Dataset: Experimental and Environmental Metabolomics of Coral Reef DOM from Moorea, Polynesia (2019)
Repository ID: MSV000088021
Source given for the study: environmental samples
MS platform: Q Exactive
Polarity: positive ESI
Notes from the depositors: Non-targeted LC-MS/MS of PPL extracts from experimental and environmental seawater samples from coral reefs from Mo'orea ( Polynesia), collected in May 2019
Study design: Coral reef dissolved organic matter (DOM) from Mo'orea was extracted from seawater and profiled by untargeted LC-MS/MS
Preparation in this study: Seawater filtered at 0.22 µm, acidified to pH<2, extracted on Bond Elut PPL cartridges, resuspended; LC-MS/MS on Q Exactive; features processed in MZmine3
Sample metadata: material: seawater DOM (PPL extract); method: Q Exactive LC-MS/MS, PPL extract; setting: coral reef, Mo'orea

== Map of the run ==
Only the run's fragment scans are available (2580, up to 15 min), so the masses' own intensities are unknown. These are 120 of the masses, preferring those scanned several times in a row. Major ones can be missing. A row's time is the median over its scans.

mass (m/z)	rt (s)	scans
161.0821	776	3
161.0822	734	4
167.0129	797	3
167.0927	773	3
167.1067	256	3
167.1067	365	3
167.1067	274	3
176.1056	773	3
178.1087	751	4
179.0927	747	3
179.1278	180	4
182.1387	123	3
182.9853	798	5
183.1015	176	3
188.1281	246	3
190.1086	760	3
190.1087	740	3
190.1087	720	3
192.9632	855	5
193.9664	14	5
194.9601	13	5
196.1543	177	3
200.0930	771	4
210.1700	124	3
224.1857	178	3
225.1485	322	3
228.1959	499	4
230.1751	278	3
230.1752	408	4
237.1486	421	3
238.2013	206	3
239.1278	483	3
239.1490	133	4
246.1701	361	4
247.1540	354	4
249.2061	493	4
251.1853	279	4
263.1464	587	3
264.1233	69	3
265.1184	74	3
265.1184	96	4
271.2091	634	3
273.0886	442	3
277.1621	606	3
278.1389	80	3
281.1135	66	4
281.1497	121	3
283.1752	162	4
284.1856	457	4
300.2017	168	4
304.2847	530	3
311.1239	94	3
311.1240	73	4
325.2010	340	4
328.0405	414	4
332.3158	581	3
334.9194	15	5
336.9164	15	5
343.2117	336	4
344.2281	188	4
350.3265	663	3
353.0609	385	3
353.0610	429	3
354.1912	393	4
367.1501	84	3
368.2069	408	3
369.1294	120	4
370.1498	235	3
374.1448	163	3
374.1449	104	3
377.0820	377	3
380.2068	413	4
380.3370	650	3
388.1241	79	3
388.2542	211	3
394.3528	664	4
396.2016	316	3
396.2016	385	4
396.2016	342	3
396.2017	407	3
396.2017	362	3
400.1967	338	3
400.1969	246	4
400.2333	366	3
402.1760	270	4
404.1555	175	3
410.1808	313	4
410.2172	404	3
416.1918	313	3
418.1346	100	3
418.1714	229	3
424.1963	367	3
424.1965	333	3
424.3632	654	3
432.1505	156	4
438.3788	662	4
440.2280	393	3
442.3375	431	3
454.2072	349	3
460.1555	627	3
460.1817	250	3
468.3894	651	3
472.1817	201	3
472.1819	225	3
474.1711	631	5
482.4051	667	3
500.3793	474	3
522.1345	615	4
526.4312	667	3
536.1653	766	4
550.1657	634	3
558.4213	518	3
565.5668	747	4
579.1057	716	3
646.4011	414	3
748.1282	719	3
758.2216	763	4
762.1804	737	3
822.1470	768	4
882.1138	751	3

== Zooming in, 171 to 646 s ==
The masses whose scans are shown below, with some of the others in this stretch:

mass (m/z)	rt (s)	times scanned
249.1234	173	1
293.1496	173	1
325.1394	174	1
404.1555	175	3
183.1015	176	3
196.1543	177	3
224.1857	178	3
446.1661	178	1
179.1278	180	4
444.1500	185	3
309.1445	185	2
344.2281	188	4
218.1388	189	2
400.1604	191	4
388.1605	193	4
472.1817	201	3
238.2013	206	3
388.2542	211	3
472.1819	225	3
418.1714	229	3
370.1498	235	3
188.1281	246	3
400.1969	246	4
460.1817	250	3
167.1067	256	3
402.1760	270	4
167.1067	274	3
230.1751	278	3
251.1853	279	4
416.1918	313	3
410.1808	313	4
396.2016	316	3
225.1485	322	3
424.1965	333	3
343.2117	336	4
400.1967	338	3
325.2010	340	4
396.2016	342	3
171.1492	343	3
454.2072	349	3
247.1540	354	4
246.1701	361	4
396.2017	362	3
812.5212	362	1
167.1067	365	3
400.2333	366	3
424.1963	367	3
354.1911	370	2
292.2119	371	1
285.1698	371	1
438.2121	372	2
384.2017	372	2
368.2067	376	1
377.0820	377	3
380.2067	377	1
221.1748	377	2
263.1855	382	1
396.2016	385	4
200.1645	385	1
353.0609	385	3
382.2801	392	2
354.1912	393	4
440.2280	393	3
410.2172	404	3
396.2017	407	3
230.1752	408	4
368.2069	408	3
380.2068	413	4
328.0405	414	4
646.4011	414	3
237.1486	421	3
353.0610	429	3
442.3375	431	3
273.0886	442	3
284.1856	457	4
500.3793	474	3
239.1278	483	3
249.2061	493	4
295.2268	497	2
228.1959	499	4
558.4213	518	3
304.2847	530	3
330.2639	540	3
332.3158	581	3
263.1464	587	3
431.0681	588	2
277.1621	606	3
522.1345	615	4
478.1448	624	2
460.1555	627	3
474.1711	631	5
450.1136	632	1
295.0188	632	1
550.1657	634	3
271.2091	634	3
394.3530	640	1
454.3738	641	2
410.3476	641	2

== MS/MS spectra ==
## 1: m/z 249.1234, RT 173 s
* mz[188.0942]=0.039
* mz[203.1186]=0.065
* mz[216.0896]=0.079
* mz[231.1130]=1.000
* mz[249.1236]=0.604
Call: Ion C13H17N2O3+, likely [M+H]+ of C13H16N2O3; structure open. Confidence 0.95.
Peaks: m/z 203.1186 C12H15N2O+ loss of CH2O2; m/z 231.1130 C13H15N2O2+ loss of H2O; m/z 249.1236 C13H17N2O3+ precursor

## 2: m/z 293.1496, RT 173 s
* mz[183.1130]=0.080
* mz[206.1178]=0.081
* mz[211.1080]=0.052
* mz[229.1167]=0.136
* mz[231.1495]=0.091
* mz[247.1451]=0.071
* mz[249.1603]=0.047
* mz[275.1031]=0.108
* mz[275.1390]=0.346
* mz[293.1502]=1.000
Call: The ion is C15H21N2O4+. Confidence 0.99.
Peaks: m/z 183.1130 C9H15N2O2+; m/z 206.1178 C12H16NO2+ loss of C3H5NO2; m/z 211.1080 C10H15N2O3+ loss of C5H6O; m/z 231.1495 C14H19N2O+ loss of CH2O3; m/z 247.1451 C14H19N2O2+ loss of CH2O2; m/z 249.1603 C14H21N2O2+ loss of CO2; m/z 275.1390 C15H19N2O3+ loss of H2O; m/z 293.1502 C15H21N2O4+ precursor
Candidates for C15H20N2O4 [M+H]+, with the chance of each: Epiderstatin, CC1CC(C)C(O)=NC1=CC(=O)CC1CC(=O)N=C(O)C1, p=0.07; Bripiodionen, CC(C)C1OC(=C2C(=O)C(CC(N)=O)N=C2O)C=CC1C, p=0.03; other, p=0.90

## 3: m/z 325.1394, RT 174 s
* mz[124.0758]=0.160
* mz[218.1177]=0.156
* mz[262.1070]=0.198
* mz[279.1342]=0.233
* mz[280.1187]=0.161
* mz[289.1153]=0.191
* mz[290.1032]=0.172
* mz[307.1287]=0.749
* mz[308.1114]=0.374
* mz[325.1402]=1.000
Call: The ion is C15H21N2O6+. Confidence 0.99.
Peaks: m/z 124.0758 C7H10NO+; m/z 218.1177 C13H16NO2+; m/z 262.1070 C14H16NO4+ loss of CH5NO2; m/z 279.1342 C14H19N2O4+ loss of CH2O2; m/z 280.1187 C14H18NO5+ loss of CH3NO; m/z 290.1032 C15H16NO5+ loss of H2O + NH3; m/z 307.1287 C15H19N2O5+ loss of H2O; m/z 325.1402 C15H21N2O6+ precursor

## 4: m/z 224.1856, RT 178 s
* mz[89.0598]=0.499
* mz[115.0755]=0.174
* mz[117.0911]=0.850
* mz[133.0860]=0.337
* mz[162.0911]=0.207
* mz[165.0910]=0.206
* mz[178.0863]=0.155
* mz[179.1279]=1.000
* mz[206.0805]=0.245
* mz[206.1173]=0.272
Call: Ion C10H26NO4+, likely [M+NH4]+ of C10H22O4; structure open. Confidence 0.90. Likely class: Organooxygen compounds.
Peaks: m/z 89.0598 C4H9O2+; m/z 115.0755 C6H11O2+; m/z 117.0911 C6H13O2+; m/z 179.1279 C8H19O4+ loss of C2H7N

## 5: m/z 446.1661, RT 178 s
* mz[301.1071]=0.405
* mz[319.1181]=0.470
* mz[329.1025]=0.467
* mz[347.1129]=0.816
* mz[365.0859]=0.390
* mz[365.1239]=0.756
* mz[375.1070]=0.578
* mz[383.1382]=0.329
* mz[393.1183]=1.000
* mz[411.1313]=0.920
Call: Ion C19H28NO11+, likely [M+NH4]+ of C19H24O11; structure open. Confidence 0.98.
Peaks: m/z 301.1071 C17H17O5+; m/z 319.1181 C17H19O6+; m/z 329.1025 C18H17O6+; m/z 347.1129 C18H19O7+; m/z 365.0859 C17H17O9+; m/z 365.1239 C18H21O8+; m/z 375.1070 C19H19O8+; m/z 393.1183 C19H21O9+ loss of 2 H2O + NH3

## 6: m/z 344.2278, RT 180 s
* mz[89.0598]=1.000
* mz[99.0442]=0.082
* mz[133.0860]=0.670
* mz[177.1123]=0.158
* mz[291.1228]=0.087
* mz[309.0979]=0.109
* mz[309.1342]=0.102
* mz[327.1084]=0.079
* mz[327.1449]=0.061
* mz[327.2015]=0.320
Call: heptaethylene glycol, OCCOCCOCCOCCOCCOCCOCCO or a close isomer (C14H30O8, [M+NH4]+). Confidence 0.90.
Peaks: m/z 89.0598 C4H9O2+; m/z 99.0442 C5H7O2+; m/z 133.0860 C6H13O3+; m/z 177.1123 C8H17O4+; m/z 327.2015 C14H31O8+ loss of NH3
Candidates for C14H30O8 [M+NH4]+, with the chance of each: heptaethylene glycol, OCCOCCOCCOCCOCCOCCOCCO, p=0.15; other, p=0.85

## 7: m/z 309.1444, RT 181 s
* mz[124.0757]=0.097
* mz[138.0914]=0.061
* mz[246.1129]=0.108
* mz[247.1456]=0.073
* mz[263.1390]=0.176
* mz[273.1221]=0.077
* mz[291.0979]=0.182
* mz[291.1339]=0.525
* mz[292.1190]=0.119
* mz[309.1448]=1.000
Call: The ion is C15H21N2O5+. Confidence 0.99.
Peaks: m/z 124.0757 C7H10NO+; m/z 138.0914 C8H12NO+; m/z 246.1129 C14H16NO3+ loss of CH5NO2; m/z 263.1390 C14H19N2O3+ loss of CH2O2; m/z 291.1339 C15H19N2O4+ loss of H2O; m/z 292.1190 C15H18NO5+ loss of NH3; m/z 309.1448 C15H21N2O5+ precursor

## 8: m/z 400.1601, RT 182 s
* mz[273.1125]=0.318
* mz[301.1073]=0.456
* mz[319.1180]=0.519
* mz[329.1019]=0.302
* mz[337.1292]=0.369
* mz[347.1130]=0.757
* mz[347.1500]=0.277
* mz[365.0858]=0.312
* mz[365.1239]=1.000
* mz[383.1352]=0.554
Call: Ion C18H26NO9+, likely [M+NH4]+ of C18H22O9; structure open. Confidence 0.97.
Peaks: m/z 273.1125 C16H17O4+; m/z 301.1073 C17H17O5+; m/z 319.1180 C17H19O6+; m/z 329.1019 C18H17O6+; m/z 337.1292 C17H21O7+ loss of CH5NO2; m/z 347.1130 C18H19O7+ loss of 2 H2O + NH3; m/z 365.1239 C18H21O8+ loss of H2O + NH3

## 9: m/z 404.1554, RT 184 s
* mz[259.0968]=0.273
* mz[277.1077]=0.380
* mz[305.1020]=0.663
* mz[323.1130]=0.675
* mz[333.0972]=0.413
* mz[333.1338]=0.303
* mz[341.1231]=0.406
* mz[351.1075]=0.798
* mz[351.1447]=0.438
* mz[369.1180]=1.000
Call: Ion C17H26NO10+, likely [M+NH4]+ of C17H22O10; structure open. Confidence 0.97.
Peaks: m/z 259.0968 C15H15O4+; m/z 277.1077 C15H17O5+; m/z 305.1020 C16H17O6+; m/z 323.1130 C16H19O7+; m/z 333.0972 C17H17O7+; m/z 341.1231 C16H21O8+ loss of CH5NO2; m/z 351.1075 C17H19O8+ loss of 2 H2O + NH3; m/z 369.1180 C17H21O9+ loss of H2O + NH3

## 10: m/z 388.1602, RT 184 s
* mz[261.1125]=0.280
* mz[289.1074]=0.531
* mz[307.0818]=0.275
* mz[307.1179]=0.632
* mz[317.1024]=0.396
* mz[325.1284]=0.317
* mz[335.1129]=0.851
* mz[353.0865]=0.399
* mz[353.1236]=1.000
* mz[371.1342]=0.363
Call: Ion C17H26NO9+, likely [M+NH4]+ of C17H22O9; structure open. Confidence 0.97. Likely class: Prenol lipids.
Peaks: m/z 261.1125 C15H17O4+; m/z 289.1074 C16H17O5+; m/z 307.0818 C15H15O7+; m/z 307.1179 C16H19O6+; m/z 317.1024 C17H17O6+; m/z 325.1284 C16H21O7+ loss of CH5NO2; m/z 335.1129 C17H19O7+ loss of 2 H2O + NH3; m/z 353.1236 C17H21O8+ loss of H2O + NH3; m/z 371.1342 C17H23O9+ loss of NH3

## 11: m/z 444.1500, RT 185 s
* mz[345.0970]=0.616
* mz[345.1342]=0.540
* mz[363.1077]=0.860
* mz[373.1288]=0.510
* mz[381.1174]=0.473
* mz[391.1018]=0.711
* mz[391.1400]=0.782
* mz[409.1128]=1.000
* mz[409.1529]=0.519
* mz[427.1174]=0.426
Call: Ion C19H26NO11+, likely [M+NH4]+ of C19H22O11; structure open. Confidence 0.97.
Peaks: m/z 345.0970 C18H17O7+; m/z 363.1077 C18H19O8+; m/z 381.1174 C18H21O9+ loss of CH5NO2; m/z 391.1018 C19H19O9+ loss of 2 H2O + NH3; m/z 409.1128 C19H21O10+ loss of H2O + NH3

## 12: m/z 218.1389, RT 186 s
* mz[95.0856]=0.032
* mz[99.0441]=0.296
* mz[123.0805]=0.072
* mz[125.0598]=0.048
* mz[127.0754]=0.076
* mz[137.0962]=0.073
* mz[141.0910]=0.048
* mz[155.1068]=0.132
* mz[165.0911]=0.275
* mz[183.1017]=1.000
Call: Ion C10H20NO4+, likely [M+NH4]+ of C10H16O4; structure open. Confidence 0.99.
Peaks: m/z 99.0441 C5H7O2+; m/z 123.0805 C8H11O+; m/z 125.0598 C7H9O2+; m/z 127.0754 C7H11O2+ loss of C3H9NO2; m/z 137.0962 C9H13O+; m/z 141.0910 C8H13O2+ loss of C2H7NO2; m/z 155.1068 C9H15O2+ loss of CH5NO2; m/z 165.0911 C10H13O2+ loss of 2 H2O + NH3; m/z 183.1017 C10H15O3+ loss of H2O + NH3
Candidates for C10H16O4 [M+NH4]+, with the chance of each: 6,9-dioxo-decanoic acid, CC(=O)CCC(=O)CCCCC(=O)O, p=0.22; other, p=0.78

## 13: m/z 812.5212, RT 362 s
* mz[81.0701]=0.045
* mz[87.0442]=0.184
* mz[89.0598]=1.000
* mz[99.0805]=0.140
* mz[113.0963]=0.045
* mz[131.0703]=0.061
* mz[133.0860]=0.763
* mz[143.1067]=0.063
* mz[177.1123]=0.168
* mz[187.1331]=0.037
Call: Ion C36H78NO18+, likely [M+NH4]+ of C36H74O18; structure open. Confidence 0.91. Likely class: Organooxygen compounds.
Peaks: m/z 81.0701 C6H9+; m/z 87.0442 C4H7O2+; m/z 89.0598 C4H9O2+; m/z 99.0805 C6H11O+; m/z 113.0963 C7H13O+; m/z 131.0703 C6H11O3+; m/z 133.0860 C6H13O3+; m/z 143.1067 C8H15O2+; m/z 177.1123 C8H17O4+

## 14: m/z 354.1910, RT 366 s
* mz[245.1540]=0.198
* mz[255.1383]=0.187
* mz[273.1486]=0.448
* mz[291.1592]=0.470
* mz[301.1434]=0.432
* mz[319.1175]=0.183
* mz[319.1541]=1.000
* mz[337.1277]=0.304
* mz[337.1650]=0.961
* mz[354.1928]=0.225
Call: Ion C18H28NO6+, likely [M+NH4]+ of C18H24O6; structure open. Confidence 0.99.
Peaks: m/z 245.1540 C16H21O2+; m/z 255.1383 C17H19O2+; m/z 273.1486 C17H21O3+; m/z 291.1592 C17H23O4+ loss of CH5NO2; m/z 301.1434 C18H21O4+ loss of 2 H2O + NH3; m/z 319.1541 C18H23O5+ loss of H2O + NH3; m/z 337.1650 C18H25O6+ loss of NH3; m/z 354.1928 C18H28NO6+ precursor

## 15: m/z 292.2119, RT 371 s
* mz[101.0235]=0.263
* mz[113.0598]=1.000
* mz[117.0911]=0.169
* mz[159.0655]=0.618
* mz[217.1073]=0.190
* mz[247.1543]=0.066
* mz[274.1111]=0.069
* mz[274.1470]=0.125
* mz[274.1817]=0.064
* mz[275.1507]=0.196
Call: Ion C14H30NO5+, likely [M+NH4]+ of C14H26O5; structure open. Confidence 0.90.
Peaks: m/z 101.0235 C4H5O3+; m/z 113.0598 C6H9O2+; m/z 117.0911 C6H13O2+; m/z 159.0655 C7H11O4+; m/z 247.1543 C12H23O5+ loss of C2H7N

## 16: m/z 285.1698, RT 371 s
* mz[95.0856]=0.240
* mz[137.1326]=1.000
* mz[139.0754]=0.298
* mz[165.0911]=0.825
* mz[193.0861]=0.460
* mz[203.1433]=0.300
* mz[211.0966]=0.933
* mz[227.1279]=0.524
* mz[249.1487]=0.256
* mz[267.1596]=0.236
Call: The ion is C15H25O5+. Confidence 1.00.
Peaks: m/z 95.0856 C7H11+; m/z 137.1326 C10H17+; m/z 139.0754 C8H11O2+; m/z 165.0911 C10H13O2+; m/z 203.1433 C14H19O+; m/z 211.0966 C11H15O4+ loss of C4H10O; m/z 227.1279 C12H19O4+ loss of C3H6O; m/z 249.1487 C15H21O3+ loss of 2 H2O; m/z 267.1596 C15H23O4+ loss of H2O

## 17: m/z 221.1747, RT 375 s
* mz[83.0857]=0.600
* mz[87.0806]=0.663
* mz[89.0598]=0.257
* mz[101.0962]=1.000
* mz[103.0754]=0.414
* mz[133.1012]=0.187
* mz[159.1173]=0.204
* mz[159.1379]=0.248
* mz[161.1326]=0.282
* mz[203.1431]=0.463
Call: Ion C11H25O4+, likely [M+H]+ of C11H24O4; structure open. Confidence 0.98.
Peaks: m/z 83.0857 C6H11+; m/z 87.0806 C5H11O+; m/z 89.0598 C4H9O2+; m/z 101.0962 C6H13O+; m/z 103.0754 C5H11O2+; m/z 133.1012 C10H13+; m/z 159.1379 C9H19O2+ loss of C2H6O2

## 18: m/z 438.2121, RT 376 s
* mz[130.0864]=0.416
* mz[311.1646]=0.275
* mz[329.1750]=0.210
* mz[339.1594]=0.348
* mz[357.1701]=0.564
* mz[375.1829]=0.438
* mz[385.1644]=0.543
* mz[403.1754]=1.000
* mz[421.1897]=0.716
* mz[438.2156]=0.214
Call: The ion is C22H32NO8+. Confidence 1.00.
Peaks: m/z 311.1646 C20H23O3+; m/z 329.1750 C20H25O4+; m/z 339.1594 C21H23O4+; m/z 357.1701 C21H25O5+; m/z 385.1644 C22H25O6+ loss of 2 H2O + NH3; m/z 403.1754 C22H27O7+ loss of H2O + NH3; m/z 438.2156 C22H32NO8+ precursor

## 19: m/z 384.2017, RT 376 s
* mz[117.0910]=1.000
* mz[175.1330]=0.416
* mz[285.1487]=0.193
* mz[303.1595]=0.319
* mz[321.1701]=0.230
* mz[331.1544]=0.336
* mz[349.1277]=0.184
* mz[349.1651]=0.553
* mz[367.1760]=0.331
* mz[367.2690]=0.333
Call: Ion C19H30NO7+, likely [M+NH4]+ of C19H26O7; structure open. Confidence 0.97.
Peaks: m/z 117.0910 C6H13O2+; m/z 175.1330 C9H19O3+; m/z 285.1487 C18H21O3+; m/z 303.1595 C18H23O4+; m/z 321.1701 C18H25O5+ loss of CH5NO2; m/z 331.1544 C19H23O5+ loss of 2 H2O + NH3; m/z 349.1651 C19H25O6+ loss of H2O + NH3; m/z 367.1760 C19H27O7+ loss of NH3

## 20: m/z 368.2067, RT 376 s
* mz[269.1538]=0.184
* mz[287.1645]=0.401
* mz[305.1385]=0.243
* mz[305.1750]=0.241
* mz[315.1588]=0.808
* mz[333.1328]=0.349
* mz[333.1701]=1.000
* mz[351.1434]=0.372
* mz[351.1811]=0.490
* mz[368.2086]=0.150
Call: Ion C19H30NO6+, likely [M+NH4]+ of C19H26O6; structure open. Confidence 1.00.
Peaks: m/z 269.1538 C18H21O2+; m/z 287.1645 C18H23O3+; m/z 305.1385 C17H21O5+; m/z 305.1750 C18H25O4+ loss of CH5NO2; m/z 315.1588 C19H23O4+ loss of 2 H2O + NH3; m/z 333.1701 C19H25O5+ loss of H2O + NH3; m/z 351.1811 C19H27O6+ loss of NH3; m/z 368.2086 C19H30NO6+ precursor

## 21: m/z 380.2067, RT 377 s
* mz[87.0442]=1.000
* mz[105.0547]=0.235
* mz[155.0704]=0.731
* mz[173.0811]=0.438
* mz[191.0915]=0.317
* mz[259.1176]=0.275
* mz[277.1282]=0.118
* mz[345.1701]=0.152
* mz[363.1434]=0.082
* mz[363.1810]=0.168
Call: Ion C20H30NO6+, likely [M+NH4]+ of C20H26O6; structure open. Confidence 0.98.
Peaks: m/z 87.0442 C4H7O2+; m/z 105.0547 C4H9O3+; m/z 155.0704 C8H11O3+; m/z 173.0811 C8H13O4+; m/z 191.0915 C8H15O5+; m/z 259.1176 C12H19O6+; m/z 345.1701 C20H25O5+ loss of H2O + NH3; m/z 363.1810 C20H27O6+ loss of NH3

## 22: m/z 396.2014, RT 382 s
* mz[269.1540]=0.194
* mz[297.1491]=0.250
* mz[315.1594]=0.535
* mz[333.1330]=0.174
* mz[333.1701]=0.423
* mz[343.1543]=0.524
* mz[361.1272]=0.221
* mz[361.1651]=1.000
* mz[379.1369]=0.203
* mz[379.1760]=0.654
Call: Ion C20H30NO7+, likely [M+NH4]+ of C20H26O7; structure open. Confidence 0.97.
Peaks: m/z 269.1540 C18H21O2+; m/z 297.1491 C19H21O3+; m/z 315.1594 C19H23O4+; m/z 333.1330 C18H21O6+; m/z 333.1701 C19H25O5+ loss of CH5NO2; m/z 343.1543 C20H23O5+ loss of 2 H2O + NH3; m/z 361.1651 C20H25O6+ loss of H2O + NH3; m/z 379.1760 C20H27O7+ loss of NH3

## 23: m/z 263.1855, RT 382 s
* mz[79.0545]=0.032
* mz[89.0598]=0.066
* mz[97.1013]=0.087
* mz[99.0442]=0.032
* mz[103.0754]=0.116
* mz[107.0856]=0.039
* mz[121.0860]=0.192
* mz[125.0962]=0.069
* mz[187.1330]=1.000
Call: Ion C13H27O5+, likely [M+H]+ of C13H26O5; structure open. Confidence 0.99. Likely class: Fatty Acyls.
Peaks: m/z 89.0598 C4H9O2+; m/z 97.1013 C7H13+; m/z 103.0754 C5H11O2+; m/z 121.0860 C5H13O3+; m/z 125.0962 C8H13O+; m/z 187.1330 C10H19O3+ loss of C3H8O2
Candidates for C13H26O5 [M+H]+, with the chance of each: COCCOCCOC(=O)CCCCCCCO (in silico), p=0.17; other, p=0.83

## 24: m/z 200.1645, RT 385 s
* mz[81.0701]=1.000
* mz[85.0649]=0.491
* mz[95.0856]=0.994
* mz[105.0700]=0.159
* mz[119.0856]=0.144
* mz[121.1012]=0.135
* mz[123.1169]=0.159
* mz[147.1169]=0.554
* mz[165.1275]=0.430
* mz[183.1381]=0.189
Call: The ion is C11H22NO2+. Confidence 0.96.
Peaks: m/z 81.0701 C6H9+; m/z 85.0649 C5H9O+; m/z 95.0856 C7H11+; m/z 105.0700 C8H9+; m/z 119.0856 C9H11+; m/z 121.1012 C9H13+; m/z 123.1169 C9H15+ loss of C2H7NO2; m/z 147.1169 C11H15+ loss of 2 H2O + NH3; m/z 165.1275 C11H17O+ loss of H2O + NH3; m/z 183.1381 C11H19O2+ loss of NH3

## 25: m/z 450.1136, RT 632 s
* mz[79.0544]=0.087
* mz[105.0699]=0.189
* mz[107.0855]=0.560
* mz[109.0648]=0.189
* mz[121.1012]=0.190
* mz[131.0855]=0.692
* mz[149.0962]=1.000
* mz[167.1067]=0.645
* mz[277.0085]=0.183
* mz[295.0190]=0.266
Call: Candidate ion formulas, none certain: C28H17FNO4+ 0.15; C22H25ClNO5S+ 0.14. Small ions: 167.1067 C10H15O2+, 149.0962 C10H13O+, 131.0855 C10H11+, 121.1012 C9H13+, 109.0648 C7H9O+, 107.0855 C8H11+, 105.0699 C8H9+, 79.0544 C6H7+.

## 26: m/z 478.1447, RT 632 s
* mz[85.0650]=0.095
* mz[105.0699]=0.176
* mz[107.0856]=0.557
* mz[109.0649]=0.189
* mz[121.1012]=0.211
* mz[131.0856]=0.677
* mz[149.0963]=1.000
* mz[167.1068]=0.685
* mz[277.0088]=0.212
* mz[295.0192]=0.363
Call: Candidate ion formulas, none certain: C23H29NO6PS+ 0.10. Small ions: 167.1068 C10H15O2+, 149.0963 C10H13O+, 131.0856 C10H11+, 121.1012 C9H13+, 109.0649 C7H9O+, 107.0856 C8H11+, 105.0699 C8H9+, 85.0650 C5H9O+.

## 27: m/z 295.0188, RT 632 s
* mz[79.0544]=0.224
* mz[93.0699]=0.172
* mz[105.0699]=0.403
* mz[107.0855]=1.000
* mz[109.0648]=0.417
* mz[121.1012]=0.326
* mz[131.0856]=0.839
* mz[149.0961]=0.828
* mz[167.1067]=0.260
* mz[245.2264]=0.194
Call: Small ions: 93.0699 C7H9+, 79.0544 C6H7+.

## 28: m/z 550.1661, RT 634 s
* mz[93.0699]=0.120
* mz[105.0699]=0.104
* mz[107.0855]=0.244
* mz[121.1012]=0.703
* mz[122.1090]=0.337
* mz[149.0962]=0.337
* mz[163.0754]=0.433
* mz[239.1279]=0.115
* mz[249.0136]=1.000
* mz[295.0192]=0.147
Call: Small ions: 149.0962 C10H13O+, 121.1012 C9H13+, 107.0855 C8H11+, 105.0699 C8H9+, 93.0699 C7H9+.

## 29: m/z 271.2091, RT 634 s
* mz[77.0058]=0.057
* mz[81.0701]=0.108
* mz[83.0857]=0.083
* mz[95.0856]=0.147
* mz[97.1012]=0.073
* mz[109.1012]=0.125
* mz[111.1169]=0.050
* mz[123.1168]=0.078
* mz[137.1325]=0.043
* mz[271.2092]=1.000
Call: Ion C16H31OS+, likely [M+H]+ of C16H30OS; structure open. Confidence 0.88.
Peaks: m/z 77.0058 C2H5OS+; m/z 81.0701 C6H9+; m/z 83.0857 C6H11+; m/z 95.0856 C7H11+; m/z 97.1012 C7H13+; m/z 109.1012 C8H13+; m/z 111.1169 C8H15+; m/z 123.1168 C9H15+; m/z 137.1325 C10H17+; m/z 271.2092 C16H31OS+ precursor

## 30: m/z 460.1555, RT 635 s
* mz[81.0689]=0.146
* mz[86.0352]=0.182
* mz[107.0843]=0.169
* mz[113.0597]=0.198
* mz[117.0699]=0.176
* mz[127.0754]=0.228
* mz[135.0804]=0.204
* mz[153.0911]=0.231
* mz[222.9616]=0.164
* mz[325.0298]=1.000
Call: Small ions: 153.0911 C9H13O2+, 135.0804 C9H11O+, 127.0754 C7H11O2+, 117.0699 C9H9+, 113.0597 C6H9O2+.

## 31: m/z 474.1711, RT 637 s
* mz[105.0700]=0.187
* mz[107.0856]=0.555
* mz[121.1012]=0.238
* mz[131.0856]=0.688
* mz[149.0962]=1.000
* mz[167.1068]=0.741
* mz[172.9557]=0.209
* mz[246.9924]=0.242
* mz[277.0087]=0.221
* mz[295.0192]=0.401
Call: Small ions: 167.1068 C10H15O2+, 149.0962 C10H13O+, 131.0856 C10H11+, 121.1012 C9H13+, 107.0856 C8H11+, 105.0700 C8H9+.

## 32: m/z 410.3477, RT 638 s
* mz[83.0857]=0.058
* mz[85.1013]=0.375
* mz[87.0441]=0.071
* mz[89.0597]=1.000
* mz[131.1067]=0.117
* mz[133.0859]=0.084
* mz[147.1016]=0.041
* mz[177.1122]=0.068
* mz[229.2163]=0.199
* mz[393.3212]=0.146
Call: [M+NH4]+ of C21H44O6; a weak lead is 2-[2-[2-[2-(2-undecoxyethoxy)ethoxy]ethoxy]ethoxy]ethanol, CCCCCCCCCCCOCCOCCOCCOCCOCCO or something close to it. Confidence 0.51. Likely class: Organooxygen compounds.
Peaks: m/z 83.0857 C6H11+; m/z 85.1013 C6H13+; m/z 87.0441 C4H7O2+; m/z 131.1067 C7H15O2+; m/z 147.1016 C7H15O3+; m/z 393.3212 C21H45O6+ loss of NH3

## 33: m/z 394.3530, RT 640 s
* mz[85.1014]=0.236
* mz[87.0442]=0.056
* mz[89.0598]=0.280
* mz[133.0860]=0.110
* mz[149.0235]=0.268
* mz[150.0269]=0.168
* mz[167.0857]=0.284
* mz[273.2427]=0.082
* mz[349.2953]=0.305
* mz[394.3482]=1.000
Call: Precursor loses C2H7N to 349.2953. Small ions: 133.0860 C6H13O3+, 89.0598 C4H9O2+, 87.0442 C4H7O2+, 85.1014 C6H13+. Commonly read as 133.0860 (polyethylene glycol unit), 89.0598 (polyethylene glycol unit), though other structures fit.

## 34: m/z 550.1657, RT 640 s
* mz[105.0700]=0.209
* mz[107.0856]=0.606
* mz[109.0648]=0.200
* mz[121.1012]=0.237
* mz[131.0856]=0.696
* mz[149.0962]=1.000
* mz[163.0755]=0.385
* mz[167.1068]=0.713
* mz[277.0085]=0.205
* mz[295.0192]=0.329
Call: Small ions: 167.1068 C10H15O2+, 149.0962 C10H13O+, 131.0856 C10H11+, 121.1012 C9H13+, 109.0648 C7H9O+, 107.0856 C8H11+, 105.0700 C8H9+.

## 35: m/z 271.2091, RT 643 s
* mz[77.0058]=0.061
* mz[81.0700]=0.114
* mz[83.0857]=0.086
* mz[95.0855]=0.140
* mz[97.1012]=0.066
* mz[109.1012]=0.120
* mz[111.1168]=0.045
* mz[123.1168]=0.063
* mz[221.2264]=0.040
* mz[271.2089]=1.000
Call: Ion C16H31OS+, likely [M+H]+ of C16H30OS; structure open. Confidence 0.88.
Peaks: m/z 77.0058 C2H5OS+; m/z 81.0700 C6H9+; m/z 83.0857 C6H11+; m/z 95.0855 C7H11+; m/z 97.1012 C7H13+; m/z 109.1012 C8H13+; m/z 111.1168 C8H15+; m/z 123.1168 C9H15+; m/z 221.2264 C16H29+ loss of H2OS; m/z 271.2089 C16H31OS+ precursor

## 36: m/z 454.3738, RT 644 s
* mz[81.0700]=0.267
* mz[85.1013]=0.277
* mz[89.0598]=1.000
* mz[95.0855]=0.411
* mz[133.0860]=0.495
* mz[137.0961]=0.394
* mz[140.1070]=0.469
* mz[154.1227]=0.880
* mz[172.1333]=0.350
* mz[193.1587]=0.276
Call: The ion is C23H52NO7+. This scan alone may not settle the call. Confidence 0.98.
Peaks: m/z 81.0700 C6H9+; m/z 85.1013 C6H13+; m/z 89.0598 C4H9O2+; m/z 95.0855 C7H11+; m/z 133.0860 C6H13O3+; m/z 137.0961 C9H13O+; m/z 154.1227 C9H16NO+; m/z 172.1333 C9H18NO2+; m/z 193.1587 C13H21O+

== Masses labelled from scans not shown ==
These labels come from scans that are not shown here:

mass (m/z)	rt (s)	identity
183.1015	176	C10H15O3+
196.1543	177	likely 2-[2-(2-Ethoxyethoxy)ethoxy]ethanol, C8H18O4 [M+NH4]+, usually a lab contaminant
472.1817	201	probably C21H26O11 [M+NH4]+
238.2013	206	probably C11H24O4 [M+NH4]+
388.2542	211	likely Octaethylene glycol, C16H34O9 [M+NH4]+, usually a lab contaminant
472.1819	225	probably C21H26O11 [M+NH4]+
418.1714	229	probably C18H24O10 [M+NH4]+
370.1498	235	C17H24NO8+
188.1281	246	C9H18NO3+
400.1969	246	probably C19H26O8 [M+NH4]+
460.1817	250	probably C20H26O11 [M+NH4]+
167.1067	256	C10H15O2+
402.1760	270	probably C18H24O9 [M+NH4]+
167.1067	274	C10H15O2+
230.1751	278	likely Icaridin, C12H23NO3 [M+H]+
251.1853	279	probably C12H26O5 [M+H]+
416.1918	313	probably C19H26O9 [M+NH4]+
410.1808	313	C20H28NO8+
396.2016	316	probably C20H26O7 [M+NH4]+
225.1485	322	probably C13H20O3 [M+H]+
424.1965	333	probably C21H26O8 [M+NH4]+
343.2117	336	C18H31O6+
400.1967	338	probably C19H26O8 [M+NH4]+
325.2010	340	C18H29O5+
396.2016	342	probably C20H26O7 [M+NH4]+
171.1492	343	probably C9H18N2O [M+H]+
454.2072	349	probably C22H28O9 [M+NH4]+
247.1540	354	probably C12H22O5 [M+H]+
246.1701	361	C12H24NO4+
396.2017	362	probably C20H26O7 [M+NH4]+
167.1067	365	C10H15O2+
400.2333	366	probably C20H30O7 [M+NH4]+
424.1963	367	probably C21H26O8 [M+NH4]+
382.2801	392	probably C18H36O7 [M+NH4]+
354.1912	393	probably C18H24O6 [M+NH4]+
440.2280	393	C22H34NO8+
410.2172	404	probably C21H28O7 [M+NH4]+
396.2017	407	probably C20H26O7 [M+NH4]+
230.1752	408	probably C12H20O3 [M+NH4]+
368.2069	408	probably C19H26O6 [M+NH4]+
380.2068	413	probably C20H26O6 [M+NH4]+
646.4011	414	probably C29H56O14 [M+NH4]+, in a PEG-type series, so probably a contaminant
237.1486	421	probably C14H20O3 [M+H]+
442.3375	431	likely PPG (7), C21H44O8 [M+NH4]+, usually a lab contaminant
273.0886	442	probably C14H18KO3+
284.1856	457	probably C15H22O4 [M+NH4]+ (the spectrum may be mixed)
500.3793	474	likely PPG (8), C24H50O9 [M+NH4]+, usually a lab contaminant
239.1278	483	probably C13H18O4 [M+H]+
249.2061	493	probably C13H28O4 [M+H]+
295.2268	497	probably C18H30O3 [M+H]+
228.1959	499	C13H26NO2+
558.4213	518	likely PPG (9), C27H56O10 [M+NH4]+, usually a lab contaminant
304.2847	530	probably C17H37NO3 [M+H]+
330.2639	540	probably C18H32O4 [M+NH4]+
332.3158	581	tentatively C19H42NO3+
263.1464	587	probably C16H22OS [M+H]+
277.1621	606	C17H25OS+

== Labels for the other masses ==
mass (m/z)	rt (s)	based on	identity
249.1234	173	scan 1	probably C13H16N2O3 [M+H]+
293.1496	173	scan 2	C15H21N2O4+
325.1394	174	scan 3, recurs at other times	C15H21N2O6+ (perhaps background, or a peak's tail)
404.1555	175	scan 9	probably C17H22O10 [M+NH4]+
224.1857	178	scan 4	probably C10H22O4 [M+NH4]+
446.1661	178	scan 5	probably C19H24O11 [M+NH4]+
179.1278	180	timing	probably [M+H]+ of the molecule that gives 196.1543 (likely 2-[2-(2-Ethoxyethoxy)ethoxy]ethanol), usually a lab contaminant
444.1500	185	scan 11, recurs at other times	probably C19H22O11 [M+NH4]+ (perhaps background, or a peak's tail)
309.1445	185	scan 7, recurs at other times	C15H21N2O5+ (perhaps background, or a peak's tail)
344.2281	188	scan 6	heptaethylene glycol or an isomer, C14H30O8 [M+NH4]+, usually a lab contaminant
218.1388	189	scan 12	probably C10H16O4 [M+NH4]+
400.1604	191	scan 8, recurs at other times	probably C18H22O9 [M+NH4]+ (perhaps background, or a peak's tail)
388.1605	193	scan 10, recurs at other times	probably C17H22O9 [M+NH4]+ (perhaps background, or a peak's tail)
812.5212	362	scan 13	probably C36H74O18 [M+NH4]+, in a PEG-type series, so probably a contaminant
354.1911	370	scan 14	probably C18H24O6 [M+NH4]+
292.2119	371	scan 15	probably C14H26O5 [M+NH4]+
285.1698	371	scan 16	C15H25O5+
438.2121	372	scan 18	C22H32NO8+
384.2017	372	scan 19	probably C19H26O7 [M+NH4]+
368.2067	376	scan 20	probably C19H26O6 [M+NH4]+
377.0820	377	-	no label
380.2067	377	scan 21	probably C20H26O6 [M+NH4]+
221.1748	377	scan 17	probably C11H24O4 [M+H]+
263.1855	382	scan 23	probably C13H26O5 [M+H]+
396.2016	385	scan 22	probably C20H26O7 [M+NH4]+
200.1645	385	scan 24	C11H22NO2+
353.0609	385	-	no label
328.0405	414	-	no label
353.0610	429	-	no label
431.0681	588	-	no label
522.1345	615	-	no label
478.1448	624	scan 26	no label
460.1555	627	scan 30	no label
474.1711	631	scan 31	no label
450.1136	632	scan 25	no label
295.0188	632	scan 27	no label
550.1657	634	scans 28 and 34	no label
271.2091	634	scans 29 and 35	probably C16H30OS [M+H]+
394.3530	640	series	likely a PEG-type polymer or detergent, in a series with steps of C2H4O
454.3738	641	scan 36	probably C23H52NO7+, in a PEG-type series, so probably a contaminant
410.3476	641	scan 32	tentatively 2-[2-[2-[2-(2-undecoxyethoxy)ethoxy]ethoxy]ethoxy]ethanol or an isomer, C21H44O6 [M+NH4]+, usually a lab contaminant

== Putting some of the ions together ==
- At 177 s, 2 masses probably come from one molecule, likely 2-[2-(2-Ethoxyethoxy)ethoxy]ethanol (C8H18O4), usually a lab contaminant: 196.1543 [M+NH4]+ and 179.1278 [M+H]+.